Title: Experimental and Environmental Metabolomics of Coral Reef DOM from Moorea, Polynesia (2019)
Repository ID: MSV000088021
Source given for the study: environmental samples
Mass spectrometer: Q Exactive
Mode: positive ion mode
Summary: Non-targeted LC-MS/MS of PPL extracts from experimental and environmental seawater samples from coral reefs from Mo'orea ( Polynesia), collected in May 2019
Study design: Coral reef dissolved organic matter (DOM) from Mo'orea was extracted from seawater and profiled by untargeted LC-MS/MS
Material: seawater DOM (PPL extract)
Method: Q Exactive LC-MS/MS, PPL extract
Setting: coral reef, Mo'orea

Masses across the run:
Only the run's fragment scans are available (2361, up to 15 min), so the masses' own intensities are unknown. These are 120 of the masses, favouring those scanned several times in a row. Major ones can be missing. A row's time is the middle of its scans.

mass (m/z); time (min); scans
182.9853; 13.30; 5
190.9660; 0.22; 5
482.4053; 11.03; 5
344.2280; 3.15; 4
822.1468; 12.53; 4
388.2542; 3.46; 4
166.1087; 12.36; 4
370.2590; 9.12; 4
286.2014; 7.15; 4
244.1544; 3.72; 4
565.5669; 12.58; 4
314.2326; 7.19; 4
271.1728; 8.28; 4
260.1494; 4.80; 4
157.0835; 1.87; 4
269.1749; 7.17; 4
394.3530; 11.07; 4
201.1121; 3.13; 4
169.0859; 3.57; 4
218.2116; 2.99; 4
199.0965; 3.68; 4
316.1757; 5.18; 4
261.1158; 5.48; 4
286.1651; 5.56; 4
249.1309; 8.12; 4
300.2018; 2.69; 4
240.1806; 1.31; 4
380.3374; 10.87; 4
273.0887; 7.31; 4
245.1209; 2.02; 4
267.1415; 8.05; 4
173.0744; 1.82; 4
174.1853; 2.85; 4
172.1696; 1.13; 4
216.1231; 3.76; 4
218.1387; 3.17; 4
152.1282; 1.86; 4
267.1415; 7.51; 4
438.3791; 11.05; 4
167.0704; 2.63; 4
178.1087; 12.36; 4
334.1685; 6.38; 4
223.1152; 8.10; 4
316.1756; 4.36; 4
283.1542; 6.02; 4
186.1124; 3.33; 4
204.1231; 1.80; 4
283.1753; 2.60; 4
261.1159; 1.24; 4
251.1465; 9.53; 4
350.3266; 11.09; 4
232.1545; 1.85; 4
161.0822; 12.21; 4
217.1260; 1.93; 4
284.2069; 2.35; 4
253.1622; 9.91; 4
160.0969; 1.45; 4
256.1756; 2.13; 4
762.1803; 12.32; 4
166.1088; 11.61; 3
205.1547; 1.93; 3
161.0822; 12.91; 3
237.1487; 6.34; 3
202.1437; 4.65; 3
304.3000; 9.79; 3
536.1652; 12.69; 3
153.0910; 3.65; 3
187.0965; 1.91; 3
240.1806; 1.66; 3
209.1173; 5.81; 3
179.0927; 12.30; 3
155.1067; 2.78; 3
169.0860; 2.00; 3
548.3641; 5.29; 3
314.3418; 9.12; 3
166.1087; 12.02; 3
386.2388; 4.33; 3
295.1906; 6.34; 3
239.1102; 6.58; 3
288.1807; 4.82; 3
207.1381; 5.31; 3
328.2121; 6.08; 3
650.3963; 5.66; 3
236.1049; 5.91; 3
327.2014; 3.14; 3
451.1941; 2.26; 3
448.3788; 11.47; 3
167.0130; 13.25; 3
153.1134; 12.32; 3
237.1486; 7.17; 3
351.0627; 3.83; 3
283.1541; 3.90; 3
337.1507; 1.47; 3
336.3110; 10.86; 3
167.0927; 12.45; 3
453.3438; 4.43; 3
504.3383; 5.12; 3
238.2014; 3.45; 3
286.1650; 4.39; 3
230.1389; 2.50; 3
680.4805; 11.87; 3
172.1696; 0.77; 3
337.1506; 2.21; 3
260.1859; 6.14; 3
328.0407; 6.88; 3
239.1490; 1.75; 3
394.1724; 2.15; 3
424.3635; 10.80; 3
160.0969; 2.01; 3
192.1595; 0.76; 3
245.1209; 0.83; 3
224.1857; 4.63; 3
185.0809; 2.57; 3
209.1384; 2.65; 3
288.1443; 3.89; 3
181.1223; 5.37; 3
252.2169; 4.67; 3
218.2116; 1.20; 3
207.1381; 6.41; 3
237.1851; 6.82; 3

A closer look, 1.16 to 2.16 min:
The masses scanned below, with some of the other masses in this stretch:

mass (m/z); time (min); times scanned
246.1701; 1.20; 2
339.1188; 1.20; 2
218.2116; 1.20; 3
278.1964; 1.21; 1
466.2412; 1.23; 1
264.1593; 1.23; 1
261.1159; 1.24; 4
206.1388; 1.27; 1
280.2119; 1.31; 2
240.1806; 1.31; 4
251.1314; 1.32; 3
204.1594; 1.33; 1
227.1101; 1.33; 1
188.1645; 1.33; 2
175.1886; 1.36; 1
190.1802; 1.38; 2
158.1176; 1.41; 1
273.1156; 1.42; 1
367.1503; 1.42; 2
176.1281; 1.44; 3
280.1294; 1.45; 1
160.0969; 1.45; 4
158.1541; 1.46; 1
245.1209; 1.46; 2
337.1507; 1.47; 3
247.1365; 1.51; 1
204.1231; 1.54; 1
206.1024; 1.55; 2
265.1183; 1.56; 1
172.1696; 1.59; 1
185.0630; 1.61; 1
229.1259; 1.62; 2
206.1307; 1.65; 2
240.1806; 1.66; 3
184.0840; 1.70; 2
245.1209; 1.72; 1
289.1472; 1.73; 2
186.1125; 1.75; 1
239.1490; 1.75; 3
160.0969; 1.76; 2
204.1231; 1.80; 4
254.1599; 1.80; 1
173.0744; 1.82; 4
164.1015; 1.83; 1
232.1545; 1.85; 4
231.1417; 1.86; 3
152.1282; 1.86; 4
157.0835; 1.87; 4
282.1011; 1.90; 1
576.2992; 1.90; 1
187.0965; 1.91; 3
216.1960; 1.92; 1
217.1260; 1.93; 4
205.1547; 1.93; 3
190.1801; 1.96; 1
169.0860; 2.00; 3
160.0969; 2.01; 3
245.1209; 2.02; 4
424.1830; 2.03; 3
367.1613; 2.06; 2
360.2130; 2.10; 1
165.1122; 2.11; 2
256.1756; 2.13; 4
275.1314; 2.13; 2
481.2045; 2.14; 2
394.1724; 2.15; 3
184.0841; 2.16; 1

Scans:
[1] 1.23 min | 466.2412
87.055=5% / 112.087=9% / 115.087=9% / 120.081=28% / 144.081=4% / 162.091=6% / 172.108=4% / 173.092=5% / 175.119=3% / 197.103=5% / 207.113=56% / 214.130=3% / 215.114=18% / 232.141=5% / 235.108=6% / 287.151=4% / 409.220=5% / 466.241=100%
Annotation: Likely formula C20H31N7O6 ([M+H]+, ion C20H32N7O6+). Class: Polypeptides.
Assigned peaks:
  466.241 C20H32N7O6+ precursor
  409.220 C18H29N6O5+ (loss of C2H3NO)
  287.151 C15H19N4O2+ (loss of C5H13N3O4)
  235.108 C12H15N2O3+
  232.141 C8H18N5O3+
  215.114 C8H15N4O3+
  214.130 C8H16N5O2+
  207.113 C11H15N2O2+
  175.119 C6H15N4O2+
  173.092 C7H13N2O3+
  172.108 C7H14N3O2+
  162.091 C10H12NO+
  144.081 C10H10N+
  120.081 C8H10N+
  115.087 C5H11N2O+
  112.087 C5H10N3+
  87.055 C3H7N2O+

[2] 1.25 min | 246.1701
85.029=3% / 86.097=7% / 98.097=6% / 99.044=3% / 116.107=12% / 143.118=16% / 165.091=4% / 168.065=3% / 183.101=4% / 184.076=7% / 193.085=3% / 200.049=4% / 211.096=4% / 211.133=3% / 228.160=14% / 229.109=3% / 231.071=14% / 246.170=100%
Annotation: Mass differences fit H2O to 228.160, H2O + NH3 to 211.133. Low-mass fragments fit 116.107 C6H14NO+, 99.044 C5H7O2+, 98.097 C6H12N+, 86.097 C5H12N+, 85.029 C4H5O2+.

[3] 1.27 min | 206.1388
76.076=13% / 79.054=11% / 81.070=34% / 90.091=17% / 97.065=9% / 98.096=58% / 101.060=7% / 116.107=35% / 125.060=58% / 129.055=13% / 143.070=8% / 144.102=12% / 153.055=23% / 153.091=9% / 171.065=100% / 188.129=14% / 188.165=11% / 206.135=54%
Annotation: Mass differences fit H2O to 188.129. Low-mass fragments fit 144.102 C7H14NO2+, 116.107 C6H14NO+, 101.060 C5H9O2+, 98.096 C6H12N+, 90.091 C4H12NO+, 76.076 C3H10NO+.

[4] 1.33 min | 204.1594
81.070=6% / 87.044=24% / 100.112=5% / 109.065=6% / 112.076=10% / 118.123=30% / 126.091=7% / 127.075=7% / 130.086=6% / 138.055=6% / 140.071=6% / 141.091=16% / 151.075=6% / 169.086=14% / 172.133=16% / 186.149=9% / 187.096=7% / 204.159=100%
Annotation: Likely formula C10H21NO3 ([M+H]+, ion C10H22NO3+).
Assigned peaks:
  204.159 C10H22NO3+ precursor
  186.149 C10H20NO2+ (loss of H2O)
  172.133 C9H18NO2+ (loss of CH4O)
  141.091 C8H13O2+
  130.086 C6H12NO2+ (loss of C4H10O)
  127.075 C7H11O2+
  126.091 C7H12NO+
  118.123 C6H16NO+ (loss of C4H6O2)
  112.076 C6H10NO+
  109.065 C7H9O+
  100.112 C6H14N+ (loss of C4H8O3)
  87.044 C4H7O2+ (loss of C6H15NO)
  81.070 C6H9+

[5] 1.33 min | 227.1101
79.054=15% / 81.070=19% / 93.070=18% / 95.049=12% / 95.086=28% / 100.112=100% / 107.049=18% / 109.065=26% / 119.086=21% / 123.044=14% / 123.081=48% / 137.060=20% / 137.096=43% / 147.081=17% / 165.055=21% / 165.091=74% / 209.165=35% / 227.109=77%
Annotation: Tentative composition C12H19O2S+.
Assigned peaks:
  227.109 C12H19O2S+ precursor
  165.091 C10H13O2+ (loss of C2H6S)
  147.081 C10H11O+
  137.096 C9H13O+ (loss of C3H6OS)
  137.060 C8H9O2+ (loss of C4H10S)
  123.081 C8H11O+ (loss of C4H8OS)
  123.044 C7H7O2+ (loss of C5H12S)
  119.086 C9H11+ (loss of C3H8O2S)
  109.065 C7H9O+ (loss of C5H10OS)
  107.049 C7H7O+ (loss of C5H12OS)
  95.086 C7H11+ (loss of C5H8O2S)
  95.049 C6H7O+ (loss of C6H12OS)
  93.070 C7H9+ (loss of C5H10O2S)
  81.070 C6H9+ (loss of C6H10O2S)
  79.054 C6H7+ (loss of C6H12O2S)

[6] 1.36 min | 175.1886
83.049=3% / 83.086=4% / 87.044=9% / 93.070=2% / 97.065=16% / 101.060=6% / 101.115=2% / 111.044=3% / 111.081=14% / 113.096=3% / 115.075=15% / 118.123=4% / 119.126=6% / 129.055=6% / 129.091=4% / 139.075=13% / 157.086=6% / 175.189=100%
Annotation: Tentative composition C10H24NO+. What was isolated is the M+1 isotope of that ion.

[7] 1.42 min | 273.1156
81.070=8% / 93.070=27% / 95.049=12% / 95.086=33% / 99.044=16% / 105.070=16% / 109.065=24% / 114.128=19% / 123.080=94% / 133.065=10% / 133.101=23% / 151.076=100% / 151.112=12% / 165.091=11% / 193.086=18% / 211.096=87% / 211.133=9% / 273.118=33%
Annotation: Low-mass fragments fit 165.091 C10H13O2+, 151.112 C10H15O+, 151.076 C9H11O2+, 133.101 C10H13+, 123.080 C8H11O+, 109.065 C7H9O+, 105.070 C8H9+, 99.044 C5H7O2+, 95.086 C7H11+, 95.049 C6H7O+, 93.070 C7H9+, 81.070 C6H9+.

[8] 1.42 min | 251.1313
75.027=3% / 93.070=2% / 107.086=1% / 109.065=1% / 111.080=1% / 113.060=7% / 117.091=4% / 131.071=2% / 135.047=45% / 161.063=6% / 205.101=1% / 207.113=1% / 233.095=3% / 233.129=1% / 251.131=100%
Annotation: Ion C11H23O4S+; neutral C11H22O4S, RDBE 1; structure open.
Assigned peaks:
  251.131 C11H23O4S+ precursor
  161.063 C7H13O2S+ (loss of C4H10O2)
  135.047 C5H11O2S+ (loss of C6H12O2)
  131.071 C6H11O3+ (loss of C5H12OS)
  117.091 C6H13O2+ (loss of C5H10O2S)
  113.060 C6H9O2+
  93.070 C7H9+
  75.027 C3H7S+ (loss of C8H16O4)

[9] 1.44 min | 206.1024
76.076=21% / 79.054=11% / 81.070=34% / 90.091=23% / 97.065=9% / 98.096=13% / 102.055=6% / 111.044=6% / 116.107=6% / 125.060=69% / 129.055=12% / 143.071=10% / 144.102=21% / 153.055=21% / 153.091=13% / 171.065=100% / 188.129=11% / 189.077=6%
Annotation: Ion formula C8H16NO5+; adduct and structure open.
Assigned peaks:
  171.065 C8H11O4+ (loss of H2O + NH3)
  153.055 C8H9O3+ (loss of 2 H2O + NH3)
  143.071 C7H11O3+ (loss of CH5NO2)
  129.055 C6H9O3+ (loss of C2H7NO2)
  125.060 C7H9O2+
  111.044 C6H7O2+
  97.065 C6H9O+ (loss of C2H7NO4)
  81.070 C6H9+ (loss of C2H7NO5)
  79.054 C6H7+

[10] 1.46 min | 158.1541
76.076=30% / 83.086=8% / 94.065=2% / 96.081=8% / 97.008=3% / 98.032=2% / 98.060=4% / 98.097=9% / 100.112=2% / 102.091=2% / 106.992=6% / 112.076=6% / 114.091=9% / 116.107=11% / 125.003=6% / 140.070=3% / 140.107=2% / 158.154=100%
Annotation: Likely formula C9H19NO ([M+H]+, ion C9H20NO+).
Assigned peaks:
  158.154 C9H20NO+ precursor
  116.107 C6H14NO+ (loss of C3H6)
  114.091 C6H12NO+ (loss of C3H8)
  102.091 C5H12NO+ (loss of C4H8)
  100.112 C6H14N+ (loss of C3H6O)
  98.097 C6H12N+ (loss of C3H8O)
  96.081 C6H10N+
  83.086 C6H11+ (loss of C3H9NO)
  76.076 C3H10NO+ (loss of C6H10)

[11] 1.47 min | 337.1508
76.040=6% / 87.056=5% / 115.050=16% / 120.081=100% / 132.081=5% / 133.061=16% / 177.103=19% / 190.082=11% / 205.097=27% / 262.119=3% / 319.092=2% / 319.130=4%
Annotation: Likely formula C15H20N4O5 ([M+H]+, ion C15H21N4O5+). Class: Polypeptides.
Assigned peaks:
  205.097 C11H13N2O2+ (loss of C4H8N2O3)
  190.082 C6H12N3O4+ (loss of C9H9NO)
  177.103 C10H13N2O+ (loss of C5H8N2O4)
  133.061 C4H9N2O3+
  132.081 C9H10N+
  120.081 C8H10N+
  115.050 C4H7N2O2+
  87.056 C3H7N2O+
  76.040 C2H6NO2+
Chance of each structure for C15H20N4O5 [M+H]+:
  0.21 NC(Cc1ccccc1)C(=O)NCC(=O)NCC(=O)NCC(=O)O (in silico)
  0.79 not listed

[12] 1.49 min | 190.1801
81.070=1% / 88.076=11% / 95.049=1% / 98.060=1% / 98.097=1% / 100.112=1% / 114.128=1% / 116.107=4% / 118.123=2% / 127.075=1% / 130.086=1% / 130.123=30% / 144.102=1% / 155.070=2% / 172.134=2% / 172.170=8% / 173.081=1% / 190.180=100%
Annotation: Likely formula C10H23NO2 ([M+H]+, ion C10H24NO2+).
Assigned peaks:
  190.180 C10H24NO2+ precursor
  172.170 C10H22NO+ (loss of H2O)
  130.123 C7H16NO+ (loss of C3H8O)
  118.123 C6H16NO+ (loss of C4H8O)
  116.107 C6H14NO+ (loss of C4H10O)
  88.076 C4H10NO+ (loss of C6H14O)

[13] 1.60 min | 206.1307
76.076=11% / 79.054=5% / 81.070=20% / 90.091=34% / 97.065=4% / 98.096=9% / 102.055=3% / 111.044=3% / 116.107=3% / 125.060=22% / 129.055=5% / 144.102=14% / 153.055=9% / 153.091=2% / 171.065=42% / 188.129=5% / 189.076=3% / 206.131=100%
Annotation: Low-mass fragments fit 116.107 C6H14NO+, 98.096 C6H12N+, 97.065 C6H9O+, 90.091 C4H12NO+, 81.070 C6H9+, 79.054 C6H7+, 76.076 C3H10NO+.

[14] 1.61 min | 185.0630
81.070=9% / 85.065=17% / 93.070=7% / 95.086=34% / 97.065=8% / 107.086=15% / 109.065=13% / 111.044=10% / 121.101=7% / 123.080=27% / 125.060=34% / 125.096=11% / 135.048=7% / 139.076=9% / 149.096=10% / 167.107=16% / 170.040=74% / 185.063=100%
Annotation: Ion formula C9H13O2S+; adduct and structure open.
Assigned peaks:
  185.063 C9H13O2S+ precursor
  170.040 C8H10O2S+•
  139.076 C8H11O2+ (loss of CH2S)
  135.048 C5H11O2S+ (loss of C4H2)
  125.096 C8H13O+ (loss of COS)
  125.060 C7H9O2+ (loss of C2H4S)
  123.080 C8H11O+ (loss of CH2OS)
  121.101 C9H13+ (loss of O2S)
  111.044 C6H7O2+ (loss of C3H6S)
  109.065 C7H9O+ (loss of C2H4OS)
  107.086 C8H11+ (loss of CH2O2S)
  97.065 C6H9O+ (loss of C3H4OS)
  95.086 C7H11+ (loss of C2H2O2S)
  93.070 C7H9+ (loss of C2H4O2S)
  85.065 C5H9O+ (loss of C4H4OS)
  81.070 C6H9+ (loss of C3H4O2S)

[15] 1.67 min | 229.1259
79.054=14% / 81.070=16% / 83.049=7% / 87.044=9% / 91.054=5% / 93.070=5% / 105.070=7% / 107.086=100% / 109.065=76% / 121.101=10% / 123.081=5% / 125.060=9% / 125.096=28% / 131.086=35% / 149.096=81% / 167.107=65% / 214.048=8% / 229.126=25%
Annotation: Tentative composition C12H21O2S+.
Assigned peaks:
  229.126 C12H21O2S+ precursor
  167.107 C10H15O2+ (loss of C2H6S)
  149.096 C10H13O+
  131.086 C10H11+
  125.096 C8H13O+ (loss of C4H8OS)
  125.060 C7H9O2+ (loss of C5H12S)
  123.081 C8H11O+ (loss of C4H10OS)
  121.101 C9H13+ (loss of C3H8O2S)
  109.065 C7H9O+ (loss of C5H12OS)
  107.086 C8H11+ (loss of C4H10O2S)
  105.070 C8H9+
  93.070 C7H9+ (loss of C5H12O2S)
  91.054 C7H7+
  87.044 C4H7O2+ (loss of C8H14S)
  83.049 C5H7O+ (loss of C7H14OS)
  81.070 C6H9+ (loss of C6H12O2S)
  79.054 C6H7+ (loss of C6H14O2S)

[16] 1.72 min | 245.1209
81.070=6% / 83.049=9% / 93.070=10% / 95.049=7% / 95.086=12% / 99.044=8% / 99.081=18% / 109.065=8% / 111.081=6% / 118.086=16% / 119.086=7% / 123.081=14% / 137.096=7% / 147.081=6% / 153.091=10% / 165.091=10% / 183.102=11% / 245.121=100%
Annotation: Low-mass fragments fit 137.096 C9H13O+, 123.081 C8H11O+, 118.086 C5H12NO2+, 111.081 C7H11O+, 109.065 C7H9O+, 99.081 C6H11O+, 99.044 C5H7O2+, 95.086 C7H11+, 95.049 C6H7O+, 93.070 C7H9+, 83.049 C5H7O+, 81.070 C6H9+.

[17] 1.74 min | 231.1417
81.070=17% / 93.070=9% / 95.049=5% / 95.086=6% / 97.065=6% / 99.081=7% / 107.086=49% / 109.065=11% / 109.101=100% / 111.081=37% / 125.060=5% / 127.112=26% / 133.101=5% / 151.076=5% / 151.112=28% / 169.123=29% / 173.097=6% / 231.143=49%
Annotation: Tentative composition C12H23O2S+. This spectrum alone may not be enough to confirm it.
Assigned peaks:
  231.143 C12H23O2S+ precursor
  169.123 C10H17O2+ (loss of C2H6S)
  151.112 C10H15O+
  133.101 C10H13+
  127.112 C8H15O+ (loss of C4H8OS)
  125.060 C7H9O2+
  111.081 C7H11O+ (loss of C5H12OS)
  109.101 C8H13+ (loss of C4H10O2S)
  109.065 C7H9O+
  107.086 C8H11+
  99.081 C6H11O+ (loss of C6H12OS)
  97.065 C6H9O+ (loss of C6H14OS)
  95.086 C7H11+ (loss of C5H12O2S)
  95.049 C6H7O+
  93.070 C7H9+
  81.070 C6H9+ (loss of C6H14O2S)

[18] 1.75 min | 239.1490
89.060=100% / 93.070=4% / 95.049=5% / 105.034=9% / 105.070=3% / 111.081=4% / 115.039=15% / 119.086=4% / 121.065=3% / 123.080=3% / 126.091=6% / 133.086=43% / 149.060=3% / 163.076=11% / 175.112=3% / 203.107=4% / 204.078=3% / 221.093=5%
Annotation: [M+H]+ of C10H22O6, probably pentaethylene glycol, OCCOCCOCCOCCOCCO. Class: Organooxygen compounds.
Assigned peaks:
  133.086 C6H13O3+ (piece *CCOCCOCCO)
  115.039 C5H7O3+
  105.034 C7H5O+
  95.049 C6H7O+
  89.060 C4H9O2+ (piece *CCOCCO)
Chance of each structure for C10H22O6 [M+H]+:
  0.81 pentaethylene glycol, OCCOCCOCCOCCOCCO
  0.19 not listed

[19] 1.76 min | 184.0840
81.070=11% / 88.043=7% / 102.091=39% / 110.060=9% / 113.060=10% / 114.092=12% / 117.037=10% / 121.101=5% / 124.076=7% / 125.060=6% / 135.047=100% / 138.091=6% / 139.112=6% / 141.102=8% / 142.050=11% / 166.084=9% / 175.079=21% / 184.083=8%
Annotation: Low-mass fragments fit 142.050 C6H8NO3+, 125.060 C7H9O2+, 124.076 C7H10NO+, 121.101 C9H13+, 114.092 C6H12NO+, 113.060 C6H9O2+, 110.060 C6H8NO+, 102.091 C5H12NO+, 81.070 C6H9+.

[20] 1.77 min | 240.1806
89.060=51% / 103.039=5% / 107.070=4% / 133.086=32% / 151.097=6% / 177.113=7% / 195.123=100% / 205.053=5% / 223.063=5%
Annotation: [M+NH4]+ of C10H22O5, probably 3,6,9,12-Tetraoxatetradecan-1-ol, CCOCCOCCOCCOCCO. Class: Organooxygen compounds.
Assigned peaks:
  195.123 C8H19O5+ (loss of C2H7N)
  177.113 C8H17O4+
  151.097 C6H15O4+ (piece *OCCOCCOCCO)
  107.070 C4H11O3+ (piece *OCCOCCO)
  103.039 C4H7O3+
  89.060 C4H9O2+
Chance of each structure for C10H22O5 [M+NH4]+:
  0.73 3,6,9,12-Tetraoxatetradecan-1-ol, CCOCCOCCOCCOCCO
  0.27 not listed

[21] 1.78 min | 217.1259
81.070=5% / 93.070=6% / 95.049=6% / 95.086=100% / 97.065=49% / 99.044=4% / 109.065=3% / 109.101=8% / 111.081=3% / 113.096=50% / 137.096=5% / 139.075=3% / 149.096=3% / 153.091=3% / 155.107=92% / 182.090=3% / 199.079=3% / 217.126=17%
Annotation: Tentative formulas, best first: C11H21O2S+, score 0.87. Assuming C11H21O2S+: assigned product ions: 155.107 C9H15O2+, 137.096 C9H13O+, 113.096 C7H13O+, 109.101 C8H13+, 97.065 C6H9O+, 95.086 C7H11+, 95.049 C6H7O+, 93.070 C7H9+, 81.070 C6H9+.

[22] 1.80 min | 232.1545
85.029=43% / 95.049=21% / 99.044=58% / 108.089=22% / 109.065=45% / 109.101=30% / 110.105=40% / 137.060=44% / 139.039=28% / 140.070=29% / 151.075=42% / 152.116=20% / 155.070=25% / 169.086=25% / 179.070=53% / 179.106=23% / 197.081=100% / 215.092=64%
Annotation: Likely formula C11H18O4 ([M+NH4]+, ion C11H22NO4+).
Assigned peaks:
  179.106 C11H15O2+ (loss of 2 H2O + NH3)
  169.086 C9H13O3+
  155.070 C8H11O3+
  151.075 C9H11O2+
  137.060 C8H9O2+
  109.101 C8H13+ (loss of C3H9NO4)
  109.065 C7H9O+
  99.044 C5H7O2+ (loss of C6H15NO2)
  95.049 C6H7O+
  85.029 C4H5O2+ (loss of C7H17NO2)

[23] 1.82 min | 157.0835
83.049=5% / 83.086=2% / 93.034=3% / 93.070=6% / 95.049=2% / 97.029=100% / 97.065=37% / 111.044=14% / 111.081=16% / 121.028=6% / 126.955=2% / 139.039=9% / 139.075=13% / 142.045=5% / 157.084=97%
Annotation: Ion formula C6H14NaO3+; adduct and structure open. This ion alone may not settle the call.

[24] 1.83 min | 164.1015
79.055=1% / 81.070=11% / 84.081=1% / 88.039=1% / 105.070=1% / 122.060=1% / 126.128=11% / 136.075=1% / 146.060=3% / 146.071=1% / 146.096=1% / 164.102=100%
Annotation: Unknown.

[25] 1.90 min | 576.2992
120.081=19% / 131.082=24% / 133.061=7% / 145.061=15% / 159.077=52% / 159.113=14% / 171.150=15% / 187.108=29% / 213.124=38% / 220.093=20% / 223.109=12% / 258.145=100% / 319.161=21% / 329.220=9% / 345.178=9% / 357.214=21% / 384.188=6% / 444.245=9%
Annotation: Low-mass fragments fit 171.150 C9H19N2O+, 159.113 C7H15N2O2+, 159.077 C6H11N2O3+, 145.061 C5H9N2O3+, 131.082 C5H11N2O2+, 120.081 C8H10N+.

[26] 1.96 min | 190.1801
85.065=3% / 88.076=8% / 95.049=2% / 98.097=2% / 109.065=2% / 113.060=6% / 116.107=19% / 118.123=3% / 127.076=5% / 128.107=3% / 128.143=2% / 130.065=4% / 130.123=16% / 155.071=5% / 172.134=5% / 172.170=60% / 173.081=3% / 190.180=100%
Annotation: Ion formula C10H24NO2+; adduct and structure open.
Assigned peaks:
  190.180 C10H24NO2+ precursor
  172.170 C10H22NO+ (loss of H2O)
  130.123 C7H16NO+ (loss of C3H8O)
  128.107 C7H14NO+
  118.123 C6H16NO+ (loss of C4H8O)
  116.107 C6H14NO+ (loss of C4H10O)
  98.097 C6H12N+
  88.076 C4H10NO+ (loss of C6H14O)
  85.065 C5H9O+

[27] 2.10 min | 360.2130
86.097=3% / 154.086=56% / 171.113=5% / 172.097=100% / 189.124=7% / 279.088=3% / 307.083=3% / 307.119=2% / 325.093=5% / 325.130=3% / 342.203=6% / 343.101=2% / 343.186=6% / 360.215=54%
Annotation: Tentative composition C16H30N3O6+.
Assigned peaks:
  360.215 C16H30N3O6+ precursor
  343.186 C16H27N2O6+ (loss of NH3)
  342.203 C16H28N3O5+ (loss of H2O)
  189.124 C8H17N2O3+ (loss of C8H13NO3)
  172.097 C8H14NO3+ (loss of C8H16N2O3)
  171.113 C8H15N2O2+ (loss of C8H15NO4)
  154.086 C8H12NO2+

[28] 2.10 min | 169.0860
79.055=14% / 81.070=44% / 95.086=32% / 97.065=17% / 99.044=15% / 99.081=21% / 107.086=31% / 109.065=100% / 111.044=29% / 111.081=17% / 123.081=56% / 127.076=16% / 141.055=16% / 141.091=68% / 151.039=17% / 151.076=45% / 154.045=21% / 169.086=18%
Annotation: Ion formula C9H13O3+; adduct and structure open.
Assigned peaks:
  169.086 C9H13O3+ precursor
  151.076 C9H11O2+ (loss of H2O)
  141.091 C8H13O2+ (loss of CO)
  141.055 C7H9O3+ (loss of C2H4)
  127.076 C7H11O2+ (loss of C2H2O)
  123.081 C8H11O+ (loss of CH2O2)
  111.081 C7H11O+ (loss of C2H2O2)
  111.044 C6H7O2+ (loss of C3H6O)
  109.065 C7H9O+ (loss of C2H4O2)
  107.086 C8H11+ (loss of CH2O3)
  99.081 C6H11O+ (loss of C3H2O2)
  99.044 C5H7O2+ (loss of C4H6O)
  97.065 C6H9O+ (loss of C3H4O2)
  95.086 C7H11+ (loss of C2H2O3)
  81.070 C6H9+ (loss of C3H4O3)
  79.055 C6H7+ (loss of C3H6O3)

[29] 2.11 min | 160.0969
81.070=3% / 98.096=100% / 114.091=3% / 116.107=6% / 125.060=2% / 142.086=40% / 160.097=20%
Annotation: Ion formula C7H14NO3+; adduct and structure open.
Assigned peaks:
  160.097 C7H14NO3+ precursor
  142.086 C7H12NO2+ (loss of H2O)
  116.107 C6H14NO+ (loss of CO2)
  98.096 C6H12N+ (loss of CH2O3)

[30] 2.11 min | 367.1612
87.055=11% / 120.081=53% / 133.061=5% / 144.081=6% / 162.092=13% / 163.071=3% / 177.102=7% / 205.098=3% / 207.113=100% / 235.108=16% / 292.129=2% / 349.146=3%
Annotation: Likely formula C16H22N4O6 ([M+H]+, ion C16H23N4O6+). Class: Polypeptides.
Assigned peaks:
  235.108 C12H15N2O3+ (loss of C4H8N2O3)
  207.113 C11H15N2O2+ (loss of C5H8N2O4)
  177.102 C10H13N2O+ (loss of C6H10N2O5)
  162.092 C10H12NO+
  144.081 C10H10N+
  133.061 C4H9N2O3+
  120.081 C8H10N+
  87.055 C3H7N2O+

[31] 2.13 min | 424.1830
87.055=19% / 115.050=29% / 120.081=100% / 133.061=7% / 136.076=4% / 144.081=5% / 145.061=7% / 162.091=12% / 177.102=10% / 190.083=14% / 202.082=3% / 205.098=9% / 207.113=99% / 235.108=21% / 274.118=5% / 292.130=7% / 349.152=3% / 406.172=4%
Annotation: Likely formula C18H25N5O7 ([M+H]+, ion C18H26N5O7+). Class: Polypeptides.
Assigned peaks:
  292.130 C14H18N3O4+ (loss of C4H8N2O3)
  274.118 C14H16N3O3+ (loss of C4H10N2O4)
  235.108 C12H15N2O3+ (loss of C6H11N3O4)
  207.113 C11H15N2O2+
  205.098 C11H13N2O2+
  190.083 C6H12N3O4+
  177.102 C10H13N2O+
  162.091 C10H12NO+
  145.061 C5H9N2O3+
  144.081 C10H10N+
  136.076 C8H10NO+
  133.061 C4H9N2O3+
  120.081 C8H10N+
  115.050 C4H7N2O2+
  87.055 C3H7N2O+
Chance of each structure for C18H25N5O7 [M+H]+:
  0.17 NC(CO)C(=O)NC(Cc1ccccc1)C(=O)NCC(=O)NCC(=O)NCC(=O)O (in silico)
  0.83 not listed

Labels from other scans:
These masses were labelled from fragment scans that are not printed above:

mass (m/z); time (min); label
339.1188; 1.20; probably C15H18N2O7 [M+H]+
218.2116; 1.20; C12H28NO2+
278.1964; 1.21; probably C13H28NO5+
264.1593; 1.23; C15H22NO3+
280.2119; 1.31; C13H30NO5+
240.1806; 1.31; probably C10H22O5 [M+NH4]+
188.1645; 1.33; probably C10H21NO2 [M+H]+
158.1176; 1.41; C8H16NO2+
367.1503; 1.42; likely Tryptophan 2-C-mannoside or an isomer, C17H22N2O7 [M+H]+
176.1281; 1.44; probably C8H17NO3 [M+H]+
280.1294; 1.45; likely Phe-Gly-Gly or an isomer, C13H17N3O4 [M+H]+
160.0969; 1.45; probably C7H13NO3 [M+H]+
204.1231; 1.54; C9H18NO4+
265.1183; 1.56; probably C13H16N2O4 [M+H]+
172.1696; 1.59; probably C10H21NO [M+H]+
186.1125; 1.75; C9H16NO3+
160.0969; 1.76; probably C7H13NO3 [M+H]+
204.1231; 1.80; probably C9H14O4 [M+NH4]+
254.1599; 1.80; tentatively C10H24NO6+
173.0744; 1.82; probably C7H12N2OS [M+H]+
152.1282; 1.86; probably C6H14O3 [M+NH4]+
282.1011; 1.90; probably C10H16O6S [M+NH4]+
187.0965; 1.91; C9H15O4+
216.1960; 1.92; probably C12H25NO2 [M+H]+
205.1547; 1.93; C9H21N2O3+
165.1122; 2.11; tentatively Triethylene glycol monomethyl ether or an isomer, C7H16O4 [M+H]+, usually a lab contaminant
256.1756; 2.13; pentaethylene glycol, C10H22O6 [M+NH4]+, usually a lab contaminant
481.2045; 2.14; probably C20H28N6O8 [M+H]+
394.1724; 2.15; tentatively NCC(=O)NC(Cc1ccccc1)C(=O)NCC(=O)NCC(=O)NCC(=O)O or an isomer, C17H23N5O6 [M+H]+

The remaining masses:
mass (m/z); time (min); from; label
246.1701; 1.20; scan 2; unlabelled
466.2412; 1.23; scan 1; probably C20H31N7O6 [M+H]+
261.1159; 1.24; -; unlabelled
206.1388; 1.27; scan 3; unlabelled
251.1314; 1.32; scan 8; C11H23O4S+
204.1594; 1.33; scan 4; probably C10H21NO3 [M+H]+
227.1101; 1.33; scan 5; tentatively C12H19O2S+
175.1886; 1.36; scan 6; perhaps an isotope peak of C10H24NO+
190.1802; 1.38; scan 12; probably C10H23NO2 [M+H]+
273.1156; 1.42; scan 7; unlabelled
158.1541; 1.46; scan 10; probably C9H19NO [M+H]+
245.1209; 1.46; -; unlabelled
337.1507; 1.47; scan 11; probably C15H20N4O5 [M+H]+
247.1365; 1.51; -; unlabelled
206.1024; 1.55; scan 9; C8H16NO5+
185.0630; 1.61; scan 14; C9H13O2S+
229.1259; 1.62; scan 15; tentatively C12H21O2S+
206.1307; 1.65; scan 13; unlabelled
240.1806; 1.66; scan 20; likely 3,6,9,12-Tetraoxatetradecan-1-ol, C10H22O5 [M+NH4]+, usually a lab contaminant
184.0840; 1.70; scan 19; unlabelled
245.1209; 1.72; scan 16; unlabelled
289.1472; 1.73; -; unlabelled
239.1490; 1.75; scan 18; likely pentaethylene glycol, C10H22O6 [M+H]+, usually a lab contaminant
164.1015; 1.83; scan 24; unlabelled
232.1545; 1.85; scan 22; probably C11H18O4 [M+NH4]+
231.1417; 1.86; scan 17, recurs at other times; tentatively C12H23O2S+ (perhaps background, or a peak's tail)
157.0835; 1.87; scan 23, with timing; probably [M+Na]+ of the molecule that gives 152.1282 (C6H14O3)
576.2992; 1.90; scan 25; unlabelled
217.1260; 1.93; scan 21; unlabelled
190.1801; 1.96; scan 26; C10H24NO2+
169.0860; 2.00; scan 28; C9H13O3+
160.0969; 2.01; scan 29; C7H14NO3+
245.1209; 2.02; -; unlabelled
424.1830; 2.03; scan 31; probably C18H25N5O7 [M+H]+
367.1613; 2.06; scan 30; probably C16H22N4O6 [M+H]+
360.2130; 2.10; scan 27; tentatively C16H30N3O6+
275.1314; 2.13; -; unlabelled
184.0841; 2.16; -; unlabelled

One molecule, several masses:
- At 1.86 min, 2 masses probably come from one molecule, C6H14O3: 152.1282 [M+NH4]+ and 157.0835 [M+Na]+.